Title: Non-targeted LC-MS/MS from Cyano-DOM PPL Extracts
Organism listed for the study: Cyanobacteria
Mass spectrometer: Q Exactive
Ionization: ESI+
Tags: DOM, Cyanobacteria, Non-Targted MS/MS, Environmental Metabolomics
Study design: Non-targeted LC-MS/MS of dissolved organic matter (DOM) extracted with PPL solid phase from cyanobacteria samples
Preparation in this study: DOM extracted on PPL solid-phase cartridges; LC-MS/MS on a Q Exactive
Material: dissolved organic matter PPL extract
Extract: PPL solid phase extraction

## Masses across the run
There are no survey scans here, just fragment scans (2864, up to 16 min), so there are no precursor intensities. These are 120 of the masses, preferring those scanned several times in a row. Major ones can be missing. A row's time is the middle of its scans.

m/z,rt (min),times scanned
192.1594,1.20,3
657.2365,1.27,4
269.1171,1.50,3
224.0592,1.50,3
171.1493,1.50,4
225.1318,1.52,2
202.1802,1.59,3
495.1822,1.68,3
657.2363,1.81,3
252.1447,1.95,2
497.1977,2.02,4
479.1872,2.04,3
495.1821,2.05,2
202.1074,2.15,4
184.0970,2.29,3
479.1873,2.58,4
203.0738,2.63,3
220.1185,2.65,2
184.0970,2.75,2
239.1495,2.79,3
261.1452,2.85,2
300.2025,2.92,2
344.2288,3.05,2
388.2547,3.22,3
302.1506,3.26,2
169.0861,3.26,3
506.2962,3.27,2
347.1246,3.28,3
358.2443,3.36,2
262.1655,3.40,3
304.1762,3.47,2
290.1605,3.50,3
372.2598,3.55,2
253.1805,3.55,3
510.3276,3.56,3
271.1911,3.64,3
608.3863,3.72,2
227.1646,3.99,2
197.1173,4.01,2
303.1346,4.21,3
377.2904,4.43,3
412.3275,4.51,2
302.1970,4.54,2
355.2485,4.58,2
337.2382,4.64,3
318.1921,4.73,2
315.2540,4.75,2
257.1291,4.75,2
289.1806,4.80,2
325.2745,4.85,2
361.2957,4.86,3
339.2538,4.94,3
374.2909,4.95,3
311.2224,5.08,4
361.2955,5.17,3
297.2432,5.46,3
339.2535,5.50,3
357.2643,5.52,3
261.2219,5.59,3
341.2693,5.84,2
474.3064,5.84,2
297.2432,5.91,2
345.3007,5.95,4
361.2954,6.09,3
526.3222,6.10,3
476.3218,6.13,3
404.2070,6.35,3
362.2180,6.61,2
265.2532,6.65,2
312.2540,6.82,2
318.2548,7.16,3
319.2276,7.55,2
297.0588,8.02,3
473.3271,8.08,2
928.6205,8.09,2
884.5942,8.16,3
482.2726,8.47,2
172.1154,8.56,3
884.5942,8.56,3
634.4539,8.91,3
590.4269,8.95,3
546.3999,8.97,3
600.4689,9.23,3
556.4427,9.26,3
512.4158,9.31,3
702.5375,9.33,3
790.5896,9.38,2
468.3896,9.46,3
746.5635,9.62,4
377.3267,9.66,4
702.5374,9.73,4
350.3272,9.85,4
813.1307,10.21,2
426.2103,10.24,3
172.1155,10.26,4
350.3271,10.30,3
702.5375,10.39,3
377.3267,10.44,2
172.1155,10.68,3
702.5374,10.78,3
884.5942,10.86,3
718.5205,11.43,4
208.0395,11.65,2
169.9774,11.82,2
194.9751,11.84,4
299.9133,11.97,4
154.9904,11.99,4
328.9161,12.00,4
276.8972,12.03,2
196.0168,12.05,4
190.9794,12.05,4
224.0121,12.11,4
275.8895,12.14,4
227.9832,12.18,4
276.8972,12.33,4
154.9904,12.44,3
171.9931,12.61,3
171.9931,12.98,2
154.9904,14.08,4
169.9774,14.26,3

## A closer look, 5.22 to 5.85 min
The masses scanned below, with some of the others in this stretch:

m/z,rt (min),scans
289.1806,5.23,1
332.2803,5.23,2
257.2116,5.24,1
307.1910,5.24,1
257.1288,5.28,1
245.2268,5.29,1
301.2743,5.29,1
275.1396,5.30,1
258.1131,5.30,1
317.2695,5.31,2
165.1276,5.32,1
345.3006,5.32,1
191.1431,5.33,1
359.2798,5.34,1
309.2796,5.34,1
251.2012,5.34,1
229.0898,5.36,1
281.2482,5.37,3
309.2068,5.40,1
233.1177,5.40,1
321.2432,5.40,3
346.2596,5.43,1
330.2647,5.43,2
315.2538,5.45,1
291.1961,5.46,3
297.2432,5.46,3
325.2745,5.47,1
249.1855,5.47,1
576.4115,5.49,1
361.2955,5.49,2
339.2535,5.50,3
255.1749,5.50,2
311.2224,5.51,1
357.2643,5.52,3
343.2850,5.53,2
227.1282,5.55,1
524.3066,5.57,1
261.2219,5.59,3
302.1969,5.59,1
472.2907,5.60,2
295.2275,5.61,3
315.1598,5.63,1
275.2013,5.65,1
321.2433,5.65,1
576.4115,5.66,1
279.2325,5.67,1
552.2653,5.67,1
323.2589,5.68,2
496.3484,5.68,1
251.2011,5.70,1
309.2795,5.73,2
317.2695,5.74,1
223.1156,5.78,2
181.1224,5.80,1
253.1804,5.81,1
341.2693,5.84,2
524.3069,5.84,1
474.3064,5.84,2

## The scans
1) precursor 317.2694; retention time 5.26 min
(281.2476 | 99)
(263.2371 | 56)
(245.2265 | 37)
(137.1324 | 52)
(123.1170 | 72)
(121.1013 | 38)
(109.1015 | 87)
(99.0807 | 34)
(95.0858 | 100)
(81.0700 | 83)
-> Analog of 8-hydroxy-8-(3-octyloxiran-2-yl)octanoic acid (CCCCCCCCC1OC1C(O)CCCCCCC(=O)O); mass difference +2.0157, +H2. That gives C18H36O4 ([M+H]+). The link is tentative.
Assigned peaks:
- 81.0700 C6H9+
- 95.0858 C7H11+
- 99.0807 C6H11O+
- 109.1015 C8H13+
- 121.1013 C9H13+
- 123.1170 C9H15+
- 137.1324 C10H17+
- 245.2265 C18H29+
- 263.2371 C18H31O+ (loss of 3 H2O)
- 281.2476 C18H33O2+ (loss of 2 H2O)

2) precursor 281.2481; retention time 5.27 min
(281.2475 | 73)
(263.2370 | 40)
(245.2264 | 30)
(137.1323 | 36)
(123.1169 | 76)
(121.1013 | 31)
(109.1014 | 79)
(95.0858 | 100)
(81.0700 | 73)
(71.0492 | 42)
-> Ion formula C18H33O2+; adduct and structure open. Estimated probability 1.00.
Assigned peaks:
- 71.0492 C4H7O+
- 81.0700 C6H9+
- 95.0858 C7H11+
- 109.1014 C8H13+
- 121.1013 C9H13+
- 123.1169 C9H15+
- 137.1323 C10H17+
- 245.2264 C18H29+ (loss of 2 H2O)
- 263.2370 C18H31O+ (loss of H2O)
- 281.2475 C18H33O2+ (precursor)

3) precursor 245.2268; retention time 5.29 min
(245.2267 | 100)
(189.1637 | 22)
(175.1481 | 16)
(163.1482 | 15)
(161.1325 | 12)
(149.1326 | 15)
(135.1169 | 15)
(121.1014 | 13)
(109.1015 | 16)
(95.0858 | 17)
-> Ion formula C18H29+; adduct and structure open. Estimated probability 1.00.
Assigned peaks:
- 95.0858 C7H11+
- 109.1015 C8H13+
- 121.1014 C9H13+
- 135.1169 C10H15+
- 149.1326 C11H17+ (loss of C7H12)
- 161.1325 C12H17+ (loss of C6H12)
- 163.1482 C12H19+ (loss of C6H10)
- 175.1481 C13H19+ (loss of C5H10)
- 189.1637 C14H21+ (loss of C4H8)
- 245.2267 C18H29+ (precursor)

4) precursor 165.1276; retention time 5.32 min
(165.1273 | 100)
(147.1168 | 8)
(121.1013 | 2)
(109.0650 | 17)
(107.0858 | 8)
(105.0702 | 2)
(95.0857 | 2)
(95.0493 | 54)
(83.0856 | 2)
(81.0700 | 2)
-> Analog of Cashmeran (CC1C(C)(C)C2=C(C(=O)CCC2)C1(C)C); mass difference -42.0470, -C3H6. So [M+H]+ of C11H16O. The scaffold is a hypothesis.
Assigned peaks:
- 81.0700 C6H9+ (loss of C5H8O)
- 95.0493 C6H7O+ (loss of C5H10)
- 95.0857 C7H11+ (loss of C4H6O)
- 105.0702 C8H9+ (loss of C3H8O)
- 107.0858 C8H11+ (loss of C3H6O)
- 109.0650 C7H9O+ (loss of C4H8)
- 121.1013 C9H13+ (loss of C2H4O)
- 147.1168 C11H15+ (loss of H2O)
- 165.1273 C11H17O+ (precursor)

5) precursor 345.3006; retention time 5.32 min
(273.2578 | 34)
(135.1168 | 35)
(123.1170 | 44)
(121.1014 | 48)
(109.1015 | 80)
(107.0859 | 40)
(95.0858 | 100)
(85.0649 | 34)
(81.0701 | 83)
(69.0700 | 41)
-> Likely formula C20H40O4 ([M+H]+, ion C20H41O4+). Estimated probability 0.86.
Assigned peaks:
- 69.0700 C5H9+
- 81.0701 C6H9+
- 85.0649 C5H9O+
- 95.0858 C7H11+
- 107.0859 C8H11+
- 109.1015 C8H13+
- 121.1014 C9H13+
- 123.1170 C9H15+
- 135.1168 C10H15+
- 273.2578 C20H33+

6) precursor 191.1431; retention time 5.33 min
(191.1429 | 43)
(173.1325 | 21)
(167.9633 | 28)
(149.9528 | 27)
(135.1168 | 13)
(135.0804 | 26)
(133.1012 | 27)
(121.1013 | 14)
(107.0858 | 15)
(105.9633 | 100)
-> Ion formula C13H19O+; adduct and structure open.

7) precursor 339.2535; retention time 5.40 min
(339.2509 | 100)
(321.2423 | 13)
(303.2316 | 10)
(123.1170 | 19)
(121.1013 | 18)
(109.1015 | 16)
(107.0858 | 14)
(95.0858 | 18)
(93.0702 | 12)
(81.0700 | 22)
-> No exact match. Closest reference: FA 18:2;O ([M+H]+ 297.2424), shifted by +42.0106 (+C2H2O). Ion C20H35O4+, neutral C20H34O4. Treat the relationship as a lead only.
Assigned peaks:
- 81.0700 C6H9+
- 93.0702 C7H9+
- 95.0858 C7H11+
- 107.0858 C8H11+
- 109.1015 C8H13+
- 121.1013 C9H13+
- 123.1170 C9H15+
- 303.2316 C20H31O2+ (loss of 2 H2O)
- 321.2423 C20H33O3+ (loss of H2O)
- 339.2509 C20H35O4+ (precursor)

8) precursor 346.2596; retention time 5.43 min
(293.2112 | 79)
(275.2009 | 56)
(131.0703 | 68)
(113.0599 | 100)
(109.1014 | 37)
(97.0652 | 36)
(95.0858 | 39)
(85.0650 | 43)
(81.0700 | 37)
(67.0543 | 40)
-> Ion formula C18H36NO5+; adduct and structure open. Estimated probability 1.00.
Assigned peaks:
- 67.0543 C5H7+
- 81.0700 C6H9+
- 85.0650 C5H9O+
- 95.0858 C7H11+
- 97.0652 C6H9O+
- 109.1014 C8H13+
- 113.0599 C6H9O2+
- 131.0703 C6H11O3+
- 275.2009 C18H27O2+
- 293.2112 C18H29O3+ (loss of 2 H2O + NH3)

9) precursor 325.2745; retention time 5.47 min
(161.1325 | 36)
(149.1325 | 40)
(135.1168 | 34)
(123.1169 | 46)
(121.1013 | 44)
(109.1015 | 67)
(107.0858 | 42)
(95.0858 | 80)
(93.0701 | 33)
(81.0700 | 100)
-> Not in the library, but it fragments like FA 20:2 offset by +15.9949 = +O. So [M+H]+ of C20H36O3. Probably an extra oxygen (hydroxylated or oxidized form); the site is not known. Treat the relationship as a lead only.
Assigned peaks:
- 81.0700 C6H9+
- 93.0701 C7H9+
- 95.0858 C7H11+
- 107.0858 C8H11+
- 109.1015 C8H13+
- 121.1013 C9H13+
- 123.1169 C9H15+
- 135.1168 C10H15+
- 149.1325 C11H17+
- 161.1325 C12H17+

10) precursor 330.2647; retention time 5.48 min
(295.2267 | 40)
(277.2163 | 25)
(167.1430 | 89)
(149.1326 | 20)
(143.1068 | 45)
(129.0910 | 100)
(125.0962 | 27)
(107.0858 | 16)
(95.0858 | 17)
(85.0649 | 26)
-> Ion formula C18H36NO4+; adduct and structure open. Estimated probability 0.94.
Assigned peaks:
- 85.0649 C5H9O+
- 95.0858 C7H11+
- 107.0858 C8H11+
- 125.0962 C8H13O+
- 129.0910 C7H13O2+
- 143.1068 C8H15O2+
- 149.1326 C11H17+
- 167.1430 C11H19O+
- 277.2163 C18H29O2+ (loss of 2 H2O + NH3)
- 295.2267 C18H31O3+ (loss of H2O + NH3)

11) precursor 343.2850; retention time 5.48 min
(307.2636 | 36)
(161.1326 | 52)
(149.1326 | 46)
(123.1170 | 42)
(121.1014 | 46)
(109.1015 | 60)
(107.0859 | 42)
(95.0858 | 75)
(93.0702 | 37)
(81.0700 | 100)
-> Level 3: related to FA 20:2, with +H2O2 (+34.0055 Da). Ion C20H39O4+, neutral C20H38O4. The formula is firmer than the structure.
Assigned peaks:
- 81.0700 C6H9+
- 93.0702 C7H9+
- 95.0858 C7H11+
- 107.0859 C8H11+
- 109.1015 C8H13+
- 121.1014 C9H13+
- 123.1170 C9H15+
- 149.1326 C11H17+
- 161.1326 C12H17+
- 307.2636 C20H35O2+ (loss of 2 H2O)

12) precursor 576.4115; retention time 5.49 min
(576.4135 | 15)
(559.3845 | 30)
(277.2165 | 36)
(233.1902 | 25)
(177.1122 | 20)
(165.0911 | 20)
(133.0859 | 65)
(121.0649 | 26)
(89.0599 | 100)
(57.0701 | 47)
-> Ion formula C30H58NO9+; adduct and structure open. Estimated probability 1.00.
Assigned peaks:
- 57.0701 C4H9+
- 89.0599 C4H9O2+
- 121.0649 C8H9O+
- 133.0859 C6H13O3+
- 165.0911 C10H13O2+
- 177.1122 C8H17O4+
- 233.1902 C16H25O+
- 277.2165 C18H29O2+
- 559.3845 C30H55O9+ (loss of NH3)
- 576.4135 C30H58NO9+ (precursor)

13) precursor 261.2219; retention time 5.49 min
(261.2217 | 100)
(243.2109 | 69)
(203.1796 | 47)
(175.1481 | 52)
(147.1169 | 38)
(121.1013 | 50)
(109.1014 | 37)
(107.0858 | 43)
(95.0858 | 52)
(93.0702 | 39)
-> Ion formula C18H29O+; adduct and structure open. Estimated probability 1.00.
Assigned peaks:
- 93.0702 C7H9+
- 95.0858 C7H11+
- 107.0858 C8H11+
- 109.1014 C8H13+
- 121.1013 C9H13+
- 147.1169 C11H15+
- 175.1481 C13H19+ (loss of C5H10O)
- 203.1796 C15H23+ (loss of C3H6O)
- 243.2109 C18H27+ (loss of H2O)
- 261.2217 C18H29O+ (precursor)

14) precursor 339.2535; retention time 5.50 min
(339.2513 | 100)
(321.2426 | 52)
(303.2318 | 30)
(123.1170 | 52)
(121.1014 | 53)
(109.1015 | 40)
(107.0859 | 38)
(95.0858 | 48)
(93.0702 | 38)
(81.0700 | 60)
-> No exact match. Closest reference: a known compound, CC1=C(CCC(C)CC(=O)O)C2(C)CCCC(C)(C)C2C(=O)C1 ([M+H]+ 321.2424), shifted by +18.0106 (+H2O). Ion formula C20H35O4+. The formula is firmer than the structure.
Assigned peaks:
- 81.0700 C6H9+
- 93.0702 C7H9+
- 95.0858 C7H11+
- 107.0859 C8H11+
- 109.1015 C8H13+
- 121.1014 C9H13+
- 123.1170 C9H15+
- 303.2318 C20H31O2+ (loss of 2 H2O)
- 321.2426 C20H33O3+ (loss of H2O)
- 339.2513 C20H35O4+ (precursor)

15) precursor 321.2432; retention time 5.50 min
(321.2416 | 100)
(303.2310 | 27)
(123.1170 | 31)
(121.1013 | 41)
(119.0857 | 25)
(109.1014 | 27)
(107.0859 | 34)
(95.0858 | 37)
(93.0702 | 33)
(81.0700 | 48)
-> Ion formula C20H33O3+; adduct and structure open. Estimated probability 1.00.
Assigned peaks:
- 81.0700 C6H9+
- 93.0702 C7H9+
- 95.0858 C7H11+
- 107.0859 C8H11+
- 109.1014 C8H13+
- 119.0857 C9H11+
- 121.1013 C9H13+
- 123.1170 C9H15+
- 321.2416 C20H33O3+ (precursor)

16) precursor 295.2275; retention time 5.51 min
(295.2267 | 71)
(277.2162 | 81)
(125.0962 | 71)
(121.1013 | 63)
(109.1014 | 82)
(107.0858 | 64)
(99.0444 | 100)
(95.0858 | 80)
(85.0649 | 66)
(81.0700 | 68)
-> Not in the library, but it fragments like 1-methyl-4-(6-methylhept-5-en-2-yl)-2,3-dioxabicyclo[2.2.2]oct-5-ene (CC(C)=CCCC(C)C12C=CC(C)(CC1)OO2) offset by +58.0419 = +C3H6O. Likely C18H30O3, observed as [M+H]+. The formula is firmer than the structure.
Assigned peaks:
- 81.0700 C6H9+
- 85.0649 C5H9O+
- 95.0858 C7H11+
- 107.0858 C8H11+
- 109.1014 C8H13+
- 121.1013 C9H13+
- 125.0962 C8H13O+
- 277.2162 C18H29O2+ (loss of H2O)
- 295.2267 C18H31O3+ (precursor)

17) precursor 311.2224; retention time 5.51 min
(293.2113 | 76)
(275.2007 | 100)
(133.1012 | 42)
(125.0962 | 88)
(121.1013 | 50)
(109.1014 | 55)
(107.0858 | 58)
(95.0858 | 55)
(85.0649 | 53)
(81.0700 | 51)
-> Ion formula C18H31O4+; adduct and structure open. Estimated probability 1.00. Likely class: Fatty Acyls.
Assigned peaks:
- 81.0700 C6H9+
- 85.0649 C5H9O+
- 95.0858 C7H11+
- 107.0858 C8H11+
- 109.1014 C8H13+
- 121.1013 C9H13+
- 125.0962 C8H13O+
- 133.1012 C10H13+
- 275.2007 C18H27O2+ (loss of 2 H2O)
- 293.2113 C18H29O3+ (loss of H2O)

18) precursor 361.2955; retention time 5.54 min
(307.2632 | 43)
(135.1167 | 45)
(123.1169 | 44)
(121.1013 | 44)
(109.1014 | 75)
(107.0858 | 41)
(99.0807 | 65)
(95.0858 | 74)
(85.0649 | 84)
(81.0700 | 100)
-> Likely formula C20H40O5 ([M+H]+, ion C20H41O5+). Estimated probability 0.94.
Assigned peaks:
- 81.0700 C6H9+
- 85.0649 C5H9O+
- 95.0858 C7H11+
- 99.0807 C6H11O+
- 107.0858 C8H11+
- 109.1014 C8H13+
- 121.1013 C9H13+
- 123.1169 C9H15+
- 135.1167 C10H15+
- 307.2632 C20H35O2+ (loss of 3 H2O)

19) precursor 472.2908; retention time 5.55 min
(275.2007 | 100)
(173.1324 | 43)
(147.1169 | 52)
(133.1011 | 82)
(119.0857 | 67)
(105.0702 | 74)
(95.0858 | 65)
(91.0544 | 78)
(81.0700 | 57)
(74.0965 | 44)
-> Tentative composition C24H42NO8+. Estimated probability 0.62.
Assigned peaks:
- 81.0700 C6H9+
- 91.0544 C7H7+
- 95.0858 C7H11+
- 105.0702 C8H9+
- 119.0857 C9H11+
- 133.1011 C10H13+
- 147.1169 C11H15+
- 173.1324 C13H17+
- 275.2007 C18H27O2+

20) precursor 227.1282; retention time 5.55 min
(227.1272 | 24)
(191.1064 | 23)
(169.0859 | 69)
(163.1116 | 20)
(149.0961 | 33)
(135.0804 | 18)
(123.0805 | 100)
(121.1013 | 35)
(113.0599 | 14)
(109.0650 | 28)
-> Ion formula C12H19O4+; adduct and structure open. Estimated probability 1.00.
Assigned peaks:
- 109.0650 C7H9O+
- 113.0599 C6H9O2+
- 121.1013 C9H13+
- 123.0805 C8H11O+
- 135.0804 C9H11O+ (loss of C3H8O3)
- 149.0961 C10H13O+ (loss of C2H6O3)
- 163.1116 C11H15O+ (loss of CH2O2 + H2O)
- 169.0859 C9H13O3+ (loss of C3H6O)
- 191.1064 C12H15O2+ (loss of 2 H2O)
- 227.1272 C12H19O4+ (precursor)

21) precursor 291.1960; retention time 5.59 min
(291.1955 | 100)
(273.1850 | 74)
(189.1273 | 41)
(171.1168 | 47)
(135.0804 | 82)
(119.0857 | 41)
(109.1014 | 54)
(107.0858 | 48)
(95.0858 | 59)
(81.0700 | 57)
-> Ion formula C18H27O3+; adduct and structure open. Estimated probability 1.00.
Assigned peaks:
- 81.0700 C6H9+
- 95.0858 C7H11+
- 107.0858 C8H11+
- 109.1014 C8H13+
- 119.0857 C9H11+
- 135.0804 C9H11O+
- 171.1168 C13H15+
- 189.1273 C13H17O+
- 273.1850 C18H25O2+ (loss of H2O)
- 291.1955 C18H27O3+ (precursor)

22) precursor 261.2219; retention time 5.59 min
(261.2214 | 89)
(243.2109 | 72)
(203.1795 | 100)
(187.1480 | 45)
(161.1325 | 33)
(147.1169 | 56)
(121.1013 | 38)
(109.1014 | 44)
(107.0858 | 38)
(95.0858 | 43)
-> Ion formula C18H29O+; adduct and structure open. Estimated probability 1.00.
Assigned peaks:
- 95.0858 C7H11+
- 107.0858 C8H11+
- 109.1014 C8H13+
- 121.1013 C9H13+
- 147.1169 C11H15+
- 161.1325 C12H17+
- 187.1480 C14H19+ (loss of C4H10O)
- 203.1795 C15H23+ (loss of C3H6O)
- 243.2109 C18H27+ (loss of H2O)
- 261.2214 C18H29O+ (precursor)

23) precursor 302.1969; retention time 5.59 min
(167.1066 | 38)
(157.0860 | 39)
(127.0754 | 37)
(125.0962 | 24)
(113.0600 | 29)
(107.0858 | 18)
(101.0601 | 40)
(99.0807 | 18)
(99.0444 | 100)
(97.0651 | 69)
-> Ion formula C15H28NO5+; adduct and structure open. Estimated probability 0.98.
Assigned peaks:
- 97.0651 C6H9O+
- 99.0444 C5H7O2+
- 99.0807 C6H11O+
- 101.0601 C5H9O2+
- 107.0858 C8H11+
- 113.0600 C6H9O2+
- 125.0962 C8H13O+
- 127.0754 C7H11O2+
- 157.0860 C8H13O3+
- 167.1066 C10H15O2+

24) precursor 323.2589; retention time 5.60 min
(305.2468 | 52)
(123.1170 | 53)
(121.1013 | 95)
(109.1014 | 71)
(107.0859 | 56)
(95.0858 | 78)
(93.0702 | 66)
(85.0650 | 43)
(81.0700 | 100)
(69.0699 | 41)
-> Ion formula C20H35O3+; adduct and structure open. Estimated probability 1.00.
Assigned peaks:
- 69.0699 C5H9+
- 81.0700 C6H9+
- 85.0650 C5H9O+
- 93.0702 C7H9+
- 95.0858 C7H11+
- 107.0859 C8H11+
- 109.1014 C8H13+
- 121.1013 C9H13+
- 123.1170 C9H15+
- 305.2468 C20H33O2+ (loss of H2O)

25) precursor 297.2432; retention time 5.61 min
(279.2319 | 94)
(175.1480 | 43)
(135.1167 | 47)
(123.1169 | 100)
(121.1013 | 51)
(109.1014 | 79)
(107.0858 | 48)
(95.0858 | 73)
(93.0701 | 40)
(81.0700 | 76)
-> Ion formula C18H33O3+; adduct and structure open. Estimated probability 1.00.
Assigned peaks:
- 81.0700 C6H9+
- 93.0701 C7H9+
- 95.0858 C7H11+
- 107.0858 C8H11+
- 109.1014 C8H13+
- 121.1013 C9H13+
- 123.1169 C9H15+
- 135.1167 C10H15+
- 279.2319 C18H31O2+ (loss of H2O)

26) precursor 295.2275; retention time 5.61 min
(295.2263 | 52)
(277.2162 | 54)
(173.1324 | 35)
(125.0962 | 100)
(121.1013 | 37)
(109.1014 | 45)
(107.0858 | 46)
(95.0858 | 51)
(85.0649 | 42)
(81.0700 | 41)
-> Ion formula C18H31O3+; adduct and structure open. Estimated probability 1.00.
Assigned peaks:
- 81.0700 C6H9+
- 85.0649 C5H9O+
- 95.0858 C7H11+
- 107.0858 C8H11+
- 109.1014 C8H13+
- 121.1013 C9H13+
- 125.0962 C8H13O+
- 277.2162 C18H29O2+ (loss of H2O)
- 295.2263 C18H31O3+ (precursor)

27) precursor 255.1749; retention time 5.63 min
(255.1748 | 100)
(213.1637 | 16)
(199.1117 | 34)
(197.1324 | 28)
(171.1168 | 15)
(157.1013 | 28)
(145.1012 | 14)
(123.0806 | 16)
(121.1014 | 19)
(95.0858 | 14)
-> Ion formula C18H23O+; adduct and structure open. Estimated probability 1.00.
Assigned peaks:
- 95.0858 C7H11+
- 121.1014 C9H13+
- 123.0806 C8H11O+
- 145.1012 C11H13+
- 157.1013 C12H13+ (loss of C6H10O)
- 171.1168 C13H15+ (loss of C5H8O)
- 197.1324 C15H17+ (loss of C3H6O)
- 199.1117 C14H15O+ (loss of C4H8)
- 213.1637 C16H21+ (loss of C2H2O)
- 255.1748 C18H23O+ (precursor)

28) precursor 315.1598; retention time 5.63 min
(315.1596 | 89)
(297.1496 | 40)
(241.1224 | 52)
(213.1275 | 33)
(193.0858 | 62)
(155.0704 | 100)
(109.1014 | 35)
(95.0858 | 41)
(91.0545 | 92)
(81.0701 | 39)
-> Ion formula C19H23O4+; adduct and structure open. Estimated probability 0.99.
Assigned peaks:
- 81.0701 C6H9+
- 91.0545 C7H7+
- 95.0858 C7H11+
- 109.1014 C8H13+
- 155.0704 C8H11O3+
- 193.0858 C11H13O3+
- 213.1275 C15H17O+
- 241.1224 C16H17O2+ (loss of C3H6O2)
- 297.1496 C19H21O3+ (loss of H2O)
- 315.1596 C19H23O4+ (precursor)

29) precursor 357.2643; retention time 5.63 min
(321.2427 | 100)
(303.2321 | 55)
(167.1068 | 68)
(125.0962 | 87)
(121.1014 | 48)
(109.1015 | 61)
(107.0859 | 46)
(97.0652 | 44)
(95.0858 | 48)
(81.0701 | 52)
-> Likely formula C20H36O5 ([M+H]+, ion C20H37O5+). Estimated probability 0.81.
Assigned peaks:
- 81.0701 C6H9+
- 95.0858 C7H11+
- 97.0652 C6H9O+
- 107.0859 C8H11+
- 109.1015 C8H13+
- 121.1014 C9H13+
- 125.0962 C8H13O+
- 167.1068 C10H15O2+
- 303.2321 C20H31O2+ (loss of 3 H2O)
- 321.2427 C20H33O3+ (loss of 2 H2O)

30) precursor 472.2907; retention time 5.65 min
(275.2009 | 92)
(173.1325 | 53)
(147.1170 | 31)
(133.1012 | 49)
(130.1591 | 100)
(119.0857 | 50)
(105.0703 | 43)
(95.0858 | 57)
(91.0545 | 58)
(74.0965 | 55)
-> Tentative composition C24H42NO8+. Estimated probability 0.62.
Assigned peaks:
- 91.0545 C7H7+
- 95.0858 C7H11+
- 105.0703 C8H9+
- 119.0857 C9H11+
- 133.1012 C10H13+
- 147.1170 C11H15+
- 173.1325 C13H17+
- 275.2009 C18H27O2+

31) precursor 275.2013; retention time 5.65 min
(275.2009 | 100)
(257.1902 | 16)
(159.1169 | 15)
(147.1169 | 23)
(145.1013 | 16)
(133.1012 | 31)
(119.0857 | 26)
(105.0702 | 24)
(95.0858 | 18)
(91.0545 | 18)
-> Ion formula C18H27O2+; adduct and structure open. Estimated probability 1.00. Likely class: Fatty Acyls.
Assigned peaks:
- 91.0545 C7H7+
- 95.0858 C7H11+
- 105.0702 C8H9+
- 119.0857 C9H11+
- 133.1012 C10H13+
- 145.1013 C11H13+
- 147.1169 C11H15+
- 159.1169 C12H15+
- 257.1902 C18H25O+ (loss of H2O)
- 275.2009 C18H27O2+ (precursor)

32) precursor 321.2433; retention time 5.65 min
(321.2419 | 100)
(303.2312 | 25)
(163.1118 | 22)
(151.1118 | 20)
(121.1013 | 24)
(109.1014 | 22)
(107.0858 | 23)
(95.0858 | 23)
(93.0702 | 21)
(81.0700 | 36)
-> Ion formula C20H33O3+; adduct and structure open. Estimated probability 1.00.
Assigned peaks:
- 81.0700 C6H9+
- 93.0702 C7H9+
- 95.0858 C7H11+
- 107.0858 C8H11+
- 109.1014 C8H13+
- 121.1013 C9H13+
- 151.1118 C10H15O+
- 163.1118 C11H15O+
- 303.2312 C20H31O2+ (loss of H2O)
- 321.2419 C20H33O3+ (precursor)

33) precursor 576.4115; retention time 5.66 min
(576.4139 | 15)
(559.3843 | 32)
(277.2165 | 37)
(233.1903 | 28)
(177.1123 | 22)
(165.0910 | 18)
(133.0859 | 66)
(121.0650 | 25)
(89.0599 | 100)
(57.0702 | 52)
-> Ion formula C30H58NO9+; adduct and structure open. Estimated probability 1.00.
Assigned peaks:
- 57.0702 C4H9+
- 89.0599 C4H9O2+
- 121.0650 C8H9O+
- 133.0859 C6H13O3+
- 165.0910 C10H13O2+
- 177.1123 C8H17O4+
- 233.1903 C16H25O+
- 277.2165 C18H29O2+
- 559.3843 C30H55O9+ (loss of NH3)
- 576.4139 C30H58NO9+ (precursor)

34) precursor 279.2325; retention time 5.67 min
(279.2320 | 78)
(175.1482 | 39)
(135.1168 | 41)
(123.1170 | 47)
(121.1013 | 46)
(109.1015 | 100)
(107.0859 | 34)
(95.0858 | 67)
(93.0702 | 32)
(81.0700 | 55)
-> Ion formula C18H31O2+; adduct and structure open. Estimated probability 1.00. Likely class: Fatty Acyls.
Assigned peaks:
- 81.0700 C6H9+
- 93.0702 C7H9+
- 95.0858 C7H11+
- 107.0859 C8H11+
- 109.1015 C8H13+
- 121.1013 C9H13+
- 123.1170 C9H15+
- 135.1168 C10H15+
- 175.1482 C13H19+
- 279.2320 C18H31O2+ (precursor)

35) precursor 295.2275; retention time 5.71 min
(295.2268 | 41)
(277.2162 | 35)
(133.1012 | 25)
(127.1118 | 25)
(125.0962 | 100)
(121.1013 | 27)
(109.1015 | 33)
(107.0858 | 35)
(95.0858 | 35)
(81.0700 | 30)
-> Ion formula C18H31O3+; adduct and structure open. Estimated probability 1.00.
Assigned peaks:
- 81.0700 C6H9+
- 95.0858 C7H11+
- 107.0858 C8H11+
- 109.1015 C8H13+
- 121.1013 C9H13+
- 125.0962 C8H13O+
- 127.1118 C8H15O+
- 133.1012 C10H13+
- 277.2162 C18H29O2+ (loss of H2O)
- 295.2268 C18H31O3+ (precursor)

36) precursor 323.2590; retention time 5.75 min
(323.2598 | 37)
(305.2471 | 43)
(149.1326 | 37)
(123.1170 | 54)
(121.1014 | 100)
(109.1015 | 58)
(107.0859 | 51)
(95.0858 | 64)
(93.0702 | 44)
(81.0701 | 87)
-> Ion formula C20H35O3+; adduct and structure open. Estimated probability 1.00.
Assigned peaks:
- 81.0701 C6H9+
- 93.0702 C7H9+
- 95.0858 C7H11+
- 107.0859 C8H11+
- 109.1015 C8H13+
- 121.1014 C9H13+
- 123.1170 C9H15+
- 149.1326 C11H17+
- 305.2471 C20H33O2+ (loss of H2O)
- 323.2598 C20H35O3+ (precursor)

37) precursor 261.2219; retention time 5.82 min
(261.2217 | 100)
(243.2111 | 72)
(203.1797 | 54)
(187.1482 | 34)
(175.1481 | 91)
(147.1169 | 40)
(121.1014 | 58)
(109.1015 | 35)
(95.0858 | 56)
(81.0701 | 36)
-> Ion formula C18H29O+; adduct and structure open. Estimated probability 1.00.
Assigned peaks:
- 81.0701 C6H9+
- 95.0858 C7H11+
- 109.1015 C8H13+
- 121.1014 C9H13+
- 147.1169 C11H15+
- 175.1481 C13H19+ (loss of C5H10O)
- 187.1482 C14H19+ (loss of C4H10O)
- 203.1797 C15H23+ (loss of C3H6O)
- 243.2111 C18H27+ (loss of H2O)
- 261.2217 C18H29O+ (precursor)

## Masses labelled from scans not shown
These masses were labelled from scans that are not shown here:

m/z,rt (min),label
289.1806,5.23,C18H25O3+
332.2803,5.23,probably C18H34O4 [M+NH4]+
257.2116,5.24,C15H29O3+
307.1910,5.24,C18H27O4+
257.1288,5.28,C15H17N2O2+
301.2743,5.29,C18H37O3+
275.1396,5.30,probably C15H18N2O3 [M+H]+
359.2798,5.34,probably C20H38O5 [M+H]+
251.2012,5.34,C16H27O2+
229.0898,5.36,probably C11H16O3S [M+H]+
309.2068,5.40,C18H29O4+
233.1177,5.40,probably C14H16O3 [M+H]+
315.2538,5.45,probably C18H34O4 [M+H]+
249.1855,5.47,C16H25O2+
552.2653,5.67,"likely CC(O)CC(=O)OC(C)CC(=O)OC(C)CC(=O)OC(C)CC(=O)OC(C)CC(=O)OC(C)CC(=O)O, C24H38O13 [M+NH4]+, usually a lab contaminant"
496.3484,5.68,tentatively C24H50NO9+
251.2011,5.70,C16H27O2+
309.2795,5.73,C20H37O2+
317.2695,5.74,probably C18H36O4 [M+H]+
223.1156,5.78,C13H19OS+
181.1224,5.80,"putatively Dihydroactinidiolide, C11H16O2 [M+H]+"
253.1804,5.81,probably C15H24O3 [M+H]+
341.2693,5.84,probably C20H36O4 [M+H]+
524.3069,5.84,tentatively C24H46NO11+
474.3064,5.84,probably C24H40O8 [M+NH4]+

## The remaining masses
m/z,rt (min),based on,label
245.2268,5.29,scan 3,C18H29+
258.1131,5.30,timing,probably [M+H-NH3]+ of the molecule that gives 275.1396 (C15H18N2O3)
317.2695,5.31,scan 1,probably C18H36O4 [M+H]+
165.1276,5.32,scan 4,probably C11H16O [M+H]+
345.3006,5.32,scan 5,probably C20H40O4 [M+H]+
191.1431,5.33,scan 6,probably C13H19O+
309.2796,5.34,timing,probably [M+H-2H2O]+ of the molecule that gives 345.3006 (C20H40O4)
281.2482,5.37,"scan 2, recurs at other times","C18H33O2+ (perhaps background, or a peak's tail)"
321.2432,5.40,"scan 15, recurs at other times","C20H33O3+ (perhaps background, or a peak's tail)"
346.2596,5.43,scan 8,C18H36NO5+
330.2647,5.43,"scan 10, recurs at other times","C18H36NO4+ (perhaps background, or a peak's tail)"
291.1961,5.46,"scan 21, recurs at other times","C18H27O3+ (perhaps background, or a peak's tail)"
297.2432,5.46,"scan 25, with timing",probably [M+H-H2O]+ of the molecule that gives 315.2538 (C18H34O4)
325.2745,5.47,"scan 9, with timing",probably [M+H-2H2O]+ of the molecule that gives 361.2955 (C20H40O5)
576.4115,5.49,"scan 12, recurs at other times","C30H58NO9+ (perhaps background, or a peak's tail)"
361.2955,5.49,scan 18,probably C20H40O5 [M+H]+
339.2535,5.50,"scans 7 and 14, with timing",probably [M+H-H2O]+ of the molecule that gives 357.2643 (C20H36O5)
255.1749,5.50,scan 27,C18H23O+
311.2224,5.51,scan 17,C18H31O4+
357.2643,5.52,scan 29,probably C20H36O5 [M+H]+
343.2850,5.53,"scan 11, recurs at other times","C20H39O4+ (perhaps background, or a peak's tail)"
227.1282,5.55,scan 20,C12H19O4+
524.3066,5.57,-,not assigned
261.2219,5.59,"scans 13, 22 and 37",C18H29O+
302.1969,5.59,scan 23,C15H28NO5+
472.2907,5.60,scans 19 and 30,tentatively C24H42NO8+
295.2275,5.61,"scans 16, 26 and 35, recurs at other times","probably C18H30O3 [M+H]+ (perhaps background, or a peak's tail)"
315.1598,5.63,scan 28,C19H23O4+
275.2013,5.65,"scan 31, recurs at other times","C18H27O2+ (perhaps background, or a peak's tail)"
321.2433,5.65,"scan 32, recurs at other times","C20H33O3+ (perhaps background, or a peak's tail)"
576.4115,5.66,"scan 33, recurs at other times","C30H58NO9+ (perhaps background, or a peak's tail)"
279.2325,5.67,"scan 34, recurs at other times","C18H31O2+ (perhaps background, or a peak's tail)"
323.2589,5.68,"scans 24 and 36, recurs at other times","C20H35O3+ (perhaps background, or a peak's tail)"

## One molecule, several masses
- At 5.30 min, 2 masses probably come from one molecule, C15H18N2O3: 275.1396 [M+H]+ and 258.1131 [M+H-NH3]+.
- At 5.32 min, 2 masses probably come from one molecule, C20H40O4: 345.3006 [M+H]+ and 309.2796 [M+H-2H2O]+.
- At 5.45 min, 2 masses probably come from one molecule, C18H34O4: 315.2538 [M+H]+ and 297.2432 [M+H-H2O]+.
- At 5.49 min, 2 masses probably come from one molecule, C20H40O5: 361.2955 [M+H]+ and 325.2745 [M+H-2H2O]+.
- At 5.52 min, 2 masses probably come from one molecule, C20H36O5: 357.2643 [M+H]+ and 339.2535 [M+H-H2O]+.